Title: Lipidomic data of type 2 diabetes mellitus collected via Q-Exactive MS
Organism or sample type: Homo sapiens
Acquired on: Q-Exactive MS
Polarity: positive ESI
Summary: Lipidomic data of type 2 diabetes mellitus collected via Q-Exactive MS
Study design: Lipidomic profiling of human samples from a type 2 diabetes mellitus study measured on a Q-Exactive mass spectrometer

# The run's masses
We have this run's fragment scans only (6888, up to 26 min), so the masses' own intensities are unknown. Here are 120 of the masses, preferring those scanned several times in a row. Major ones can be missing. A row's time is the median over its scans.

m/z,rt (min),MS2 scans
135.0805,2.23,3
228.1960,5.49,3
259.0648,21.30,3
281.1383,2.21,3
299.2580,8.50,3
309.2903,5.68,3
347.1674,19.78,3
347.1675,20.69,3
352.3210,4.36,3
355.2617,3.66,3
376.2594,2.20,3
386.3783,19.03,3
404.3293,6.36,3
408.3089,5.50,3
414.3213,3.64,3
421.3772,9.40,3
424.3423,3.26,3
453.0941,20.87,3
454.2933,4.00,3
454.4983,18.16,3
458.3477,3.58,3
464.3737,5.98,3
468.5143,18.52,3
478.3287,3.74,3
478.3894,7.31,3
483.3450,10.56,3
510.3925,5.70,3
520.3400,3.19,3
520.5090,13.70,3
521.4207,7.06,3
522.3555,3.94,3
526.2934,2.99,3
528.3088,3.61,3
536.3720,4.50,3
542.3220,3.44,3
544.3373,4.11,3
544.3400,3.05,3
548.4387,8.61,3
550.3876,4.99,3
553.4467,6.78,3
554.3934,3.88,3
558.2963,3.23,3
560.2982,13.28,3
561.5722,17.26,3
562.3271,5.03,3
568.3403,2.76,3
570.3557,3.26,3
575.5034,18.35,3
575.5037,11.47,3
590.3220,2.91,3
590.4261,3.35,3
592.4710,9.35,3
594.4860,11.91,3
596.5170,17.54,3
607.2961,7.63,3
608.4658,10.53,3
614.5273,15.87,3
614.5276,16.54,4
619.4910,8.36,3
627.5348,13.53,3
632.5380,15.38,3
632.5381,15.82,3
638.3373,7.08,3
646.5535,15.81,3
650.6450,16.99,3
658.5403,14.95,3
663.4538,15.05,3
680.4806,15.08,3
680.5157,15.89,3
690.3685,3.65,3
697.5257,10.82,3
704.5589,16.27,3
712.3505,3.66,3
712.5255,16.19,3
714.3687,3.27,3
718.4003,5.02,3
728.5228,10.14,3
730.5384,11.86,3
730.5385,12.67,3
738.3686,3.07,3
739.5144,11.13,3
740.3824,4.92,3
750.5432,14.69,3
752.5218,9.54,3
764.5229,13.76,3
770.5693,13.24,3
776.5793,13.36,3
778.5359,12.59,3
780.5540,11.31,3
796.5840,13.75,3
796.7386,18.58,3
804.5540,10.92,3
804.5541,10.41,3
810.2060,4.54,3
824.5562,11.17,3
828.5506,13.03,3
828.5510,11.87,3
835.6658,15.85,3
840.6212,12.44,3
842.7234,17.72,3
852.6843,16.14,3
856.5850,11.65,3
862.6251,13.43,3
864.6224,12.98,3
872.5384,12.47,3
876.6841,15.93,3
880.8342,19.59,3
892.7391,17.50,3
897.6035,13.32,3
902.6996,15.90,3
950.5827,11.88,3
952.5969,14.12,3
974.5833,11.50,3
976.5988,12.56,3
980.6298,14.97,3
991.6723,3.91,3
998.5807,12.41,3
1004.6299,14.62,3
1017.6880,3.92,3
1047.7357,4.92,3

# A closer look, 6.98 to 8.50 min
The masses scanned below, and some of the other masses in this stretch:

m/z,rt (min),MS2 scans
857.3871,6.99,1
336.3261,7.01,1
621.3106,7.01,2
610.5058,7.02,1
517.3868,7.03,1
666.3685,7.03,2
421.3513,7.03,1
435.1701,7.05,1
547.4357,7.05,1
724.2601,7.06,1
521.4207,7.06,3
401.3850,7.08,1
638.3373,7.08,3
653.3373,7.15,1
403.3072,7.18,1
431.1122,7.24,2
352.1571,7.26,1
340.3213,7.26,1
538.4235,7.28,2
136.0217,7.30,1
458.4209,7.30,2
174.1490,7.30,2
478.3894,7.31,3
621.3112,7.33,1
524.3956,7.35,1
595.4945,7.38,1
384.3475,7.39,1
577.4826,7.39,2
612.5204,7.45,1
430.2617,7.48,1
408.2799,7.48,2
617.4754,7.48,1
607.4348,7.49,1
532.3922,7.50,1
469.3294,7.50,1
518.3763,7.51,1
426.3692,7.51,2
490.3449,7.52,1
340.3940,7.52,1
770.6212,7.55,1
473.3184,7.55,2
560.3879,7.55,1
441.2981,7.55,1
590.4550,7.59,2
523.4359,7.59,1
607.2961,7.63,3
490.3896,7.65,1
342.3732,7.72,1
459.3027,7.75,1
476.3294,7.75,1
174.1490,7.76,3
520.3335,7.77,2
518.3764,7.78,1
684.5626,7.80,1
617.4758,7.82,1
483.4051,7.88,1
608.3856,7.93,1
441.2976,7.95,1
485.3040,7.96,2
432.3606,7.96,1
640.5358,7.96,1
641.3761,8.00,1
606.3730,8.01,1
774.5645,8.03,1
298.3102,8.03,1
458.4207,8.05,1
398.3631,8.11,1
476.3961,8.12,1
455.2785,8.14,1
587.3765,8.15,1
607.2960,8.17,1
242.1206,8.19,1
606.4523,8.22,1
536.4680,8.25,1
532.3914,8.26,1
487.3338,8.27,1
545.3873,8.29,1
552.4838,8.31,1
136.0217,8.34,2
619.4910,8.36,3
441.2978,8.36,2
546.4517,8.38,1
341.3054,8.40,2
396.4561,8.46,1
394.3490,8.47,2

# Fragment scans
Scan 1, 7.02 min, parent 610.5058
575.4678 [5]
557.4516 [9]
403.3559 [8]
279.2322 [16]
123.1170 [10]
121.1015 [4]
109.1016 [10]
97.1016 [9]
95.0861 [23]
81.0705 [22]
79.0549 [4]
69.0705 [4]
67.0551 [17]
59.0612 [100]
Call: Composition C36H68NO6+; not identified further. Some main peaks are unassigned, so the spectrum may be mixed.

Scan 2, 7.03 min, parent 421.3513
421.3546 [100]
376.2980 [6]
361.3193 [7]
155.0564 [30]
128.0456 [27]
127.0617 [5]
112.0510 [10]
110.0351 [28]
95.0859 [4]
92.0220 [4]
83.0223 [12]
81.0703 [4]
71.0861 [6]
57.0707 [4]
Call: Fragments with one fitting formula: 112.0510 C4H6N3O+, 110.0351 C4H4N3O+, 95.0859 C7H11+, 81.0703 C6H9+, 71.0861 C5H11+. No confident formula. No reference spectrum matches.

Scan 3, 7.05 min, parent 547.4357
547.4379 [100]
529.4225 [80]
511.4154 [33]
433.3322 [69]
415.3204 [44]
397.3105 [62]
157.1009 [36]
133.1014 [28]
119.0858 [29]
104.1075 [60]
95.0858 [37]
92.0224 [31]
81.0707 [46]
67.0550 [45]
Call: Mass differences fit 2 H2O to 511.4154. Fragments with one fitting formula: 133.1014 C10H13+, 119.0858 C9H11+, 104.1075 C5H14NO+, 95.0858 C7H11+, 81.0707 C6H9+, 67.0550 C5H7+. Possible markers: 104.1075 (choline). No confident formula. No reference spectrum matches.

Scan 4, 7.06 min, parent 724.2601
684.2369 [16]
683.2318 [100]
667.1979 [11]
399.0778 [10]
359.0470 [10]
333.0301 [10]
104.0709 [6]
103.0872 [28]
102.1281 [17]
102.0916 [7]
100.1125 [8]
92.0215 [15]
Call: Fragments with one fitting formula: 104.0709 C4H10NO2+, 103.0872 C4H11N2O+, 102.1281 C6H16N+, 102.0916 C5H12NO+, 100.1125 C6H14N+. No confident formula. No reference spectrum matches.

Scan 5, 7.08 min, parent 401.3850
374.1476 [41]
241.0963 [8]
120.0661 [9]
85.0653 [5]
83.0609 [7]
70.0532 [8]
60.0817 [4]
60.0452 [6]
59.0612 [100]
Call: Fragments with one fitting formula: 120.0661 C4H10NO3+, 85.0653 C5H9O+, 83.0609 C4H7N2+. No confident formula. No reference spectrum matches.

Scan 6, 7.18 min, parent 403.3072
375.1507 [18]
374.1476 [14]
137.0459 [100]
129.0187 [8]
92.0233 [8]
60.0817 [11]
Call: Fragments with one fitting formula: 137.0459 C5H5N4O+, 129.0187 C5H5O4+. Ranked ion formulas (unconfirmed): C23H39N4O2+, score 0.10. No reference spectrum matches.

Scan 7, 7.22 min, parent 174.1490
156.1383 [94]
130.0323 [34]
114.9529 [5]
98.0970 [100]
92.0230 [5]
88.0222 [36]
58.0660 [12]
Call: Composition C9H20NO2+; not identified further.
Peak formulas, by exact mass: 156.1383: C9H18NO+ (loss of H2O) | 98.0970: C6H12N+ (loss of C3H8O2) | 58.0660: C3H8N+ (loss of C6H12O2)

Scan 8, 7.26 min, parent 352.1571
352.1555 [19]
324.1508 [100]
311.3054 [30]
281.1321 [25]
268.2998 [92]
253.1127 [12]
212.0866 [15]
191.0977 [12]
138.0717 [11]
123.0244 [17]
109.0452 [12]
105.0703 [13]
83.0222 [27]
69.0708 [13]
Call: Fragments with one fitting formula: 105.0703 C8H9+. No confident formula. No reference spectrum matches.

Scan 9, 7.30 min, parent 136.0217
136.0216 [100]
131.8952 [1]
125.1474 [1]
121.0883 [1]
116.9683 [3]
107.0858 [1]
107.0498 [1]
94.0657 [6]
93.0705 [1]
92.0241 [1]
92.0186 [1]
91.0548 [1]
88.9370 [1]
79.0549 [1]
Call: No confident formula. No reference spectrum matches.

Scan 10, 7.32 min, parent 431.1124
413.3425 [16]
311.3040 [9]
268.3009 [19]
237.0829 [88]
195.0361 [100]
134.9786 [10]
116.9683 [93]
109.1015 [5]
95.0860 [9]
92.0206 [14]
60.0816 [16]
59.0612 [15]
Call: Fragments with one fitting formula: 109.1015 C8H13+, 95.0860 C7H11+. No confident formula. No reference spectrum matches.

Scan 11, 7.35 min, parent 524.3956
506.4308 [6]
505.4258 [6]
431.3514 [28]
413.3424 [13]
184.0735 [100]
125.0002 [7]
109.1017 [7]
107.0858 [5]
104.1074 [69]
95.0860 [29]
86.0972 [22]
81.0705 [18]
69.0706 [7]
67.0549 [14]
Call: Fragments with one fitting formula: 109.1017 C8H13+, 107.0858 C8H11+, 104.1074 C5H14NO+, 95.0860 C7H11+, 86.0972 C5H12N+, 81.0705 C6H9+, 69.0706 C5H9+, 67.0549 C5H7+. Possible markers: 104.1074 (choline). No confident formula. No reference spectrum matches.

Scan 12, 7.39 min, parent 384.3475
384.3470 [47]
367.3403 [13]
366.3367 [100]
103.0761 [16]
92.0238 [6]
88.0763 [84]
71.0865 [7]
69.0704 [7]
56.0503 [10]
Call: Likely formula C23H45NO3 ([M+H]+, ion C23H46NO3+).

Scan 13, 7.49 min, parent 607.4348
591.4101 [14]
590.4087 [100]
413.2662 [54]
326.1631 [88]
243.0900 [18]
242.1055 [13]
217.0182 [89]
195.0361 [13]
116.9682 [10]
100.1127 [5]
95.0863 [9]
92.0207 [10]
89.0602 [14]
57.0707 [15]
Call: Fragments with one fitting formula: 95.0863 C7H11+, 89.0602 C4H9O2+. No confident formula. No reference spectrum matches.

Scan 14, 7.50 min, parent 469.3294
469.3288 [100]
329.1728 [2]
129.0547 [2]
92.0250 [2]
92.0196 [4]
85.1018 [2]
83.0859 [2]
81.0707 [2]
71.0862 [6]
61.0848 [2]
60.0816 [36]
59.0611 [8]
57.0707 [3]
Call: Tentative composition C28H46NaO4+. This scan alone may not settle the call.

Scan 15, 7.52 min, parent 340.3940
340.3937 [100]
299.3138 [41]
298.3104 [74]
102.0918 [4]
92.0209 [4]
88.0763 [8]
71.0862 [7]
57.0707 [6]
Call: Tentative composition C23H50N+. Some main peaks are unassigned, so the spectrum may be mixed.

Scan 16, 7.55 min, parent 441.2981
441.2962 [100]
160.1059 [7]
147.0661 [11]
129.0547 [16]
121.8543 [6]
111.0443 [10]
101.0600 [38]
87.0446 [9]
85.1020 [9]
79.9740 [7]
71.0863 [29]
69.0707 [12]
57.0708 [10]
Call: Fragments with one fitting formula: 147.0661 C6H11O4+, 129.0547 C6H9O3+, 111.0443 C6H7O2+, 101.0600 C5H9O2+, 87.0446 C4H7O2+, 85.1020 C6H13+, 71.0863 C5H11+, 69.0707 C5H9+. Ranked ion formulas (unconfirmed): C21H46O7P+, score 0.45; C26H42NaO4+, score 0.08. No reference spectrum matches.

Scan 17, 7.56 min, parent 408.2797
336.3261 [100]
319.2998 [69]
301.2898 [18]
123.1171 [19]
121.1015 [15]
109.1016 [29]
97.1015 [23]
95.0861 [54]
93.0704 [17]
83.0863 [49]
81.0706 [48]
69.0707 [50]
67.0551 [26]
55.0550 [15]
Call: Fragments with one fitting formula: 123.1171 C9H15+, 121.1015 C9H13+, 109.1016 C8H13+, 97.1015 C7H13+, 95.0861 C7H11+, 93.0704 C7H9+, 83.0863 C6H11+, 81.0706 C6H9+, 69.0707 C5H9+. No confident formula. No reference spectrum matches.

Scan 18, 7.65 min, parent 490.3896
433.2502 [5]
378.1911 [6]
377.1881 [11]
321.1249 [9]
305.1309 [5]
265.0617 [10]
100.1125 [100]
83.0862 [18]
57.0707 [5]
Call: Likely formula C30H51NO4 ([M+H]+, ion C30H52NO4+). Class: Steroids and steroid derivatives.
Peak formulas, by exact mass: 100.1125: C6H14N+ | 83.0862: C6H11+ | 57.0707: C4H9+

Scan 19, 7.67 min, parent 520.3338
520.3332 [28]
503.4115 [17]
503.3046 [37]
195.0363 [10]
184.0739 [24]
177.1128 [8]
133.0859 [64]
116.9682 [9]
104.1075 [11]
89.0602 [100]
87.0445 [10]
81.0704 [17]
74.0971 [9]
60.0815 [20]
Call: Tentatively undecaethylene glycol, OCCOCCOCCOCCOCCOCCOCCOCCOCCOCCOCCO or a related isomer (C22H46O12, [M+NH4]+).
Peak formulas, by exact mass: 520.3332: C22H50NO12+ (precursor) | 177.1128: C8H17O4+ | 133.0859: C6H13O3+ | 89.0602: C4H9O2+ | 87.0445: C4H7O2+ | 81.0704: C6H9+
Candidates for C22H46O12 [M+NH4]+, with the chance of each: 0.35 undecaethylene glycol, OCCOCCOCCOCCOCCOCCOCCOCCOCCOCCOCCO | 0.65 not listed

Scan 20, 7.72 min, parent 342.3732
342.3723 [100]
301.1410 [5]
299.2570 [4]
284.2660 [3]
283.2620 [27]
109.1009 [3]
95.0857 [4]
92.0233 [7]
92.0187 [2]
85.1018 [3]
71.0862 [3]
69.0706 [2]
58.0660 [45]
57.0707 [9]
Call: Fragments with one fitting formula: 95.0857 C7H11+, 85.1018 C6H13+, 71.0862 C5H11+. No confident formula. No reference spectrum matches.

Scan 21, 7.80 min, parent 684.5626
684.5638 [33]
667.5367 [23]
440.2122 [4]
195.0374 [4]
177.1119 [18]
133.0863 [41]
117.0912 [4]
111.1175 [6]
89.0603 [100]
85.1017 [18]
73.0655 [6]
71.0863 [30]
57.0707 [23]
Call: Tentatively CCCCCCCCCCCCCCCCCCOCCOCCOCCOCCOCCOCCOCCOCCOCCO or a related isomer (C36H74O10, [M+NH4]+).
Peak formulas, by exact mass: 684.5638: C36H78NO10+ (precursor) | 667.5367: C36H75O10+ (loss of NH3) | 117.0912: C6H13O2+ | 111.1175: C8H15+ | 85.1017: C6H13+ | 73.0655: C4H9O+ | 71.0863: C5H11+ | 57.0707: C4H9+

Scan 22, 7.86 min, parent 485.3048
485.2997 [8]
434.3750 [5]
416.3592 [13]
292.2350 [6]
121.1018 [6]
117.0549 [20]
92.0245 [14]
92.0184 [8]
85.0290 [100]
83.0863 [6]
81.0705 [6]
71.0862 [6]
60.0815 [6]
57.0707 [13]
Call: Fragments with one fitting formula: 121.1018 C9H13+, 117.0549 C5H9O3+, 92.0245 C4H2N3+, 85.0290 C4H5O2+, 83.0863 C6H11+, 81.0705 C6H9+, 71.0862 C5H11+, 60.0815 C3H10N+. Possible markers: 85.0290 (the acylcarnitine marker). No confident formula. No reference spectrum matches.

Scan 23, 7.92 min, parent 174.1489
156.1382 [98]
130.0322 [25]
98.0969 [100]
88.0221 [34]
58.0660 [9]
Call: Composition C9H20NO2+; not identified further.
Peak formulas, by exact mass: 156.1382: C9H18NO+ (loss of H2O) | 98.0969: C6H12N+ (loss of C3H8O2) | 58.0660: C3H8N+ (loss of C6H12O2)

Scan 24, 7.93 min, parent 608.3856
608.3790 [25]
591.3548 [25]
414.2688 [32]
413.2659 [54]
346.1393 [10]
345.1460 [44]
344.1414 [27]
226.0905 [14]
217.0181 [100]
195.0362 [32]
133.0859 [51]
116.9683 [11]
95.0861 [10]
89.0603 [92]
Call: Composition C26H58NO14+; not identified further.

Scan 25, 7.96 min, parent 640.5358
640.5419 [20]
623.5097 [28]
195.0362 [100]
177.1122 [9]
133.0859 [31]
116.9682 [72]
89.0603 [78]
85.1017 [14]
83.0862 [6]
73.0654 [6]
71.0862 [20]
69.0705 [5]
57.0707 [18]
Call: Likely formula C34H70O9 ([M+NH4]+, ion C34H74NO9+). Class: Organooxygen compounds.
Peak formulas, by exact mass: 640.5419: C34H74NO9+ (precursor) | 623.5097: C34H71O9+ (loss of NH3) | 85.1017: C6H13+ | 83.0862: C6H11+ | 73.0654: C4H9O+ | 71.0862: C5H11+ | 69.0705: C5H9+ | 57.0707: C4H9+

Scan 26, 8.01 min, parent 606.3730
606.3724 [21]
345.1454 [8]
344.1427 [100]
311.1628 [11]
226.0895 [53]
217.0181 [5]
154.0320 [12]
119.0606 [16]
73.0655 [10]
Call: Fragments with one fitting formula: 119.0606 C7H7N2+, 73.0655 C4H9O+. No confident formula. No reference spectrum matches.

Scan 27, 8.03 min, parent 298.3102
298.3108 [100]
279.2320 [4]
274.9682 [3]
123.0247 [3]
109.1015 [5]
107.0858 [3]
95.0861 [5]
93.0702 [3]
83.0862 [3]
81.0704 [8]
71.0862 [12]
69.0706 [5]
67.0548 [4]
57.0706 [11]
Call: Likely formula C19H39NO ([M+H]+, ion C19H40NO+).
Peak formulas, by exact mass: 298.3108: C19H40NO+ (precursor) | 109.1015: C8H13+ | 107.0858: C8H11+ | 95.0861: C7H11+ | 93.0702: C7H9+ | 83.0862: C6H11+ | 81.0704: C6H9+ | 71.0862: C5H11+ | 69.0706: C5H9+ | 67.0548: C5H7+ | 57.0706: C4H9+

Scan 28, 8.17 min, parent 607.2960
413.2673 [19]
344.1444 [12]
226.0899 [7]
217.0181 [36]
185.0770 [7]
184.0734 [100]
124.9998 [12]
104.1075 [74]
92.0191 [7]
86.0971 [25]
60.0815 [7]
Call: Fragments with one fitting formula: 104.1075 C5H14NO+, 86.0971 C5H12N+, 60.0815 C3H10N+. Possible markers: 104.1075 (choline). No confident formula. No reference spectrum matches.

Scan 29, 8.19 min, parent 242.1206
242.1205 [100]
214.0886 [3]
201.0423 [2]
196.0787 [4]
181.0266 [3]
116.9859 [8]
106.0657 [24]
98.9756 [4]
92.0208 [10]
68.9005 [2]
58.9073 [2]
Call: Mass differences fit C2H6O to 196.0787. Fragments with one fitting formula: 106.0657 C7H8N+. No confident formula. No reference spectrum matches.

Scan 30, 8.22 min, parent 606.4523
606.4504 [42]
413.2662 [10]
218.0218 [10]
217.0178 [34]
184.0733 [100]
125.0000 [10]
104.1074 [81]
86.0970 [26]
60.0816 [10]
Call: Probably LPC 24:1, C32H64NO7P, as [M+H]+.
Peak formulas, by exact mass: 606.4504: C32H65NO7P+ (precursor) | 184.0733: C5H15NO4P+ | 125.0000: C2H6O4P+ | 104.1074: C5H14NO+ | 86.0970: C5H12N+ | 60.0816: C3H10N+

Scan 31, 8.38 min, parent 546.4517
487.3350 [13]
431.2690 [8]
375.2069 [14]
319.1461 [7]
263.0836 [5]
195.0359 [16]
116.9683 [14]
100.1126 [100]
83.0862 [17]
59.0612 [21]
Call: Fragments with one fitting formula: 100.1126 C6H14N+, 83.0862 C6H11+. Ranked ion formulas (unconfirmed): C34H60NO4+, score 0.14. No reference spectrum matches.

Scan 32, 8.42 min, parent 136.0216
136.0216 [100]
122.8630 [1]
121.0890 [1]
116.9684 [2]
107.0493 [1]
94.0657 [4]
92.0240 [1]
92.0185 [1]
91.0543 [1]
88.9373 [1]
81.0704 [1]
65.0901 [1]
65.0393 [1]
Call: Tentative composition C7H6NS+. The call may need more than this one scan.

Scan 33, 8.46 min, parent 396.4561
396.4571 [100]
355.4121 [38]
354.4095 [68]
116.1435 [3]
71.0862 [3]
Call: Composition C27H58N+; not identified further.

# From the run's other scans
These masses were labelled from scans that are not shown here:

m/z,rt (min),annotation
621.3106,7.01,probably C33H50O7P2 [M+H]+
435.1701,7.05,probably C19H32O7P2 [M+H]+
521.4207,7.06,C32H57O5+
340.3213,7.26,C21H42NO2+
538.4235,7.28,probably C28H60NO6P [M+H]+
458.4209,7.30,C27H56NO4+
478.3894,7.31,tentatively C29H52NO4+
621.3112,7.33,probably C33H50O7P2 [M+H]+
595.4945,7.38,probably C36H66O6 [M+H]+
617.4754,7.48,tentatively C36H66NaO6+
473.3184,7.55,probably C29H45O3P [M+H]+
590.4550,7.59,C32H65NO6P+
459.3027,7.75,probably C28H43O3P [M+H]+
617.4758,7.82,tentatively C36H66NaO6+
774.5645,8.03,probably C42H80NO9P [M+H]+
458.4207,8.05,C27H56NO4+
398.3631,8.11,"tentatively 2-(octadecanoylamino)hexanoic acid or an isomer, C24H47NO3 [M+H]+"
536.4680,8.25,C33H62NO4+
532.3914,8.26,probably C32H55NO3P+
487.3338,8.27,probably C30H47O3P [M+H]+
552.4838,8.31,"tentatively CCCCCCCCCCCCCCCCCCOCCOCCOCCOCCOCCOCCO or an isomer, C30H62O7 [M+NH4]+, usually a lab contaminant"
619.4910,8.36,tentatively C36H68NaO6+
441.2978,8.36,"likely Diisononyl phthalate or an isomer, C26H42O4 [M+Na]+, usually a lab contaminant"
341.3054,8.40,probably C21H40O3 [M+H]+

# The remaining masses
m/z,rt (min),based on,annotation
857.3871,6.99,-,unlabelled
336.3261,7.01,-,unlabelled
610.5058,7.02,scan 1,probably C36H68NO6+ (the spectrum may be mixed)
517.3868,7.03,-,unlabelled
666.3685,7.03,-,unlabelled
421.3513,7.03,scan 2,unlabelled
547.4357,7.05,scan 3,unlabelled
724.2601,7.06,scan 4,unlabelled
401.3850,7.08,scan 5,unlabelled
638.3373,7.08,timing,probably [M+NH4]+ of the molecule that gives 621.3106 (C33H50O7P2)
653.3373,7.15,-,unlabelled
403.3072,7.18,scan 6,unlabelled
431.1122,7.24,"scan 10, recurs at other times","unlabelled (perhaps background, or a peak's tail)"
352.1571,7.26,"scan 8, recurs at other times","unlabelled (perhaps background, or a peak's tail)"
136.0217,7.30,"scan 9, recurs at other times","unlabelled (perhaps background, or a peak's tail)"
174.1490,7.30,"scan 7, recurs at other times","C9H20NO2+ (perhaps background, or a peak's tail)"
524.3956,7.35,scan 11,unlabelled
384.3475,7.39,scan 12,probably C23H45NO3 [M+H]+
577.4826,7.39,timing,probably [M+H-H2O]+ of the molecule that gives 595.4945 (C36H66O6)
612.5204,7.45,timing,probably [M+NH4]+ of the molecule that gives 595.4945 (C36H66O6)
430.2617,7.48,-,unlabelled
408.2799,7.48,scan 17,unlabelled
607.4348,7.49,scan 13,unlabelled
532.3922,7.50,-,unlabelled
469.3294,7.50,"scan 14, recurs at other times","tentatively C28H46NaO4+ (perhaps background, or a peak's tail)"
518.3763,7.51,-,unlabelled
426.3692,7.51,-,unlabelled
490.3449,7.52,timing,probably [M+NH4]+ of the molecule that gives 473.3184 (C29H45O3P)
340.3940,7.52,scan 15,tentatively C23H50N+ (the spectrum may be mixed)
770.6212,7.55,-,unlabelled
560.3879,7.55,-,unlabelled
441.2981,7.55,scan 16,unlabelled
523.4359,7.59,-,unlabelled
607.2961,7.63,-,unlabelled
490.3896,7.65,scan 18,probably C30H51NO4 [M+H]+
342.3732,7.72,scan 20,unlabelled
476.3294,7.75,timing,probably [M+NH4]+ of the molecule that gives 459.3027 (C28H43O3P)
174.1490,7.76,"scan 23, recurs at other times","C9H20NO2+ (perhaps background, or a peak's tail)"
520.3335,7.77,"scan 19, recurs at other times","tentatively undecaethylene glycol or an isomer, C22H46O12 [M+NH4]+, usually a lab contaminant (perhaps background, or a peak's tail)"
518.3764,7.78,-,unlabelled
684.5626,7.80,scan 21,"tentatively CCCCCCCCCCCCCCCCCCOCCOCCOCCOCCOCCOCCOCCOCCOCCO or an isomer, C36H74O10 [M+NH4]+, usually a lab contaminant"
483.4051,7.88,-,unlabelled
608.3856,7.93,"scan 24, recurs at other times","probably C26H58NO14+ (perhaps background, or a peak's tail)"
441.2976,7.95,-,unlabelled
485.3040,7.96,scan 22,unlabelled
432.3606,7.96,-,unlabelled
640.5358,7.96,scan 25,probably C34H70O9 [M+NH4]+
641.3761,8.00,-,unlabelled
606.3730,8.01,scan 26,unlabelled
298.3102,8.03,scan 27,probably C19H39NO [M+H]+
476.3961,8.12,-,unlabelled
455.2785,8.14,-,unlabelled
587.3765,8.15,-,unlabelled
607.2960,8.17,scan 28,unlabelled
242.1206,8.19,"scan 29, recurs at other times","unlabelled (perhaps background, or a peak's tail)"
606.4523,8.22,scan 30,"likely LPC 24:1, C32H64NO7P [M+H]+"
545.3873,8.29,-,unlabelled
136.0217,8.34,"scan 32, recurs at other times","tentatively C7H6NS+ (perhaps background, or a peak's tail)"
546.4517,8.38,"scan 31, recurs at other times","unlabelled (perhaps background, or a peak's tail)"
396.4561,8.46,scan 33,probably C27H58N+
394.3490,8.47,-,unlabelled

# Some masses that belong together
- At 7.01 min, 2 masses probably come from one molecule, C33H50O7P2: 621.3106 [M+H]+ and 638.3373 [M+NH4]+.
- At 7.38 min, 3 masses probably come from one molecule, C36H66O6: 595.4945 [M+H]+, 612.5204 [M+NH4]+ and 577.4826 [M+H-H2O]+.
- At 7.55 min, 2 masses probably come from one molecule, C29H45O3P: 473.3184 [M+H]+ and 490.3449 [M+NH4]+.
- At 7.75 min, 2 masses probably come from one molecule, C28H43O3P: 459.3027 [M+H]+ and 476.3294 [M+NH4]+.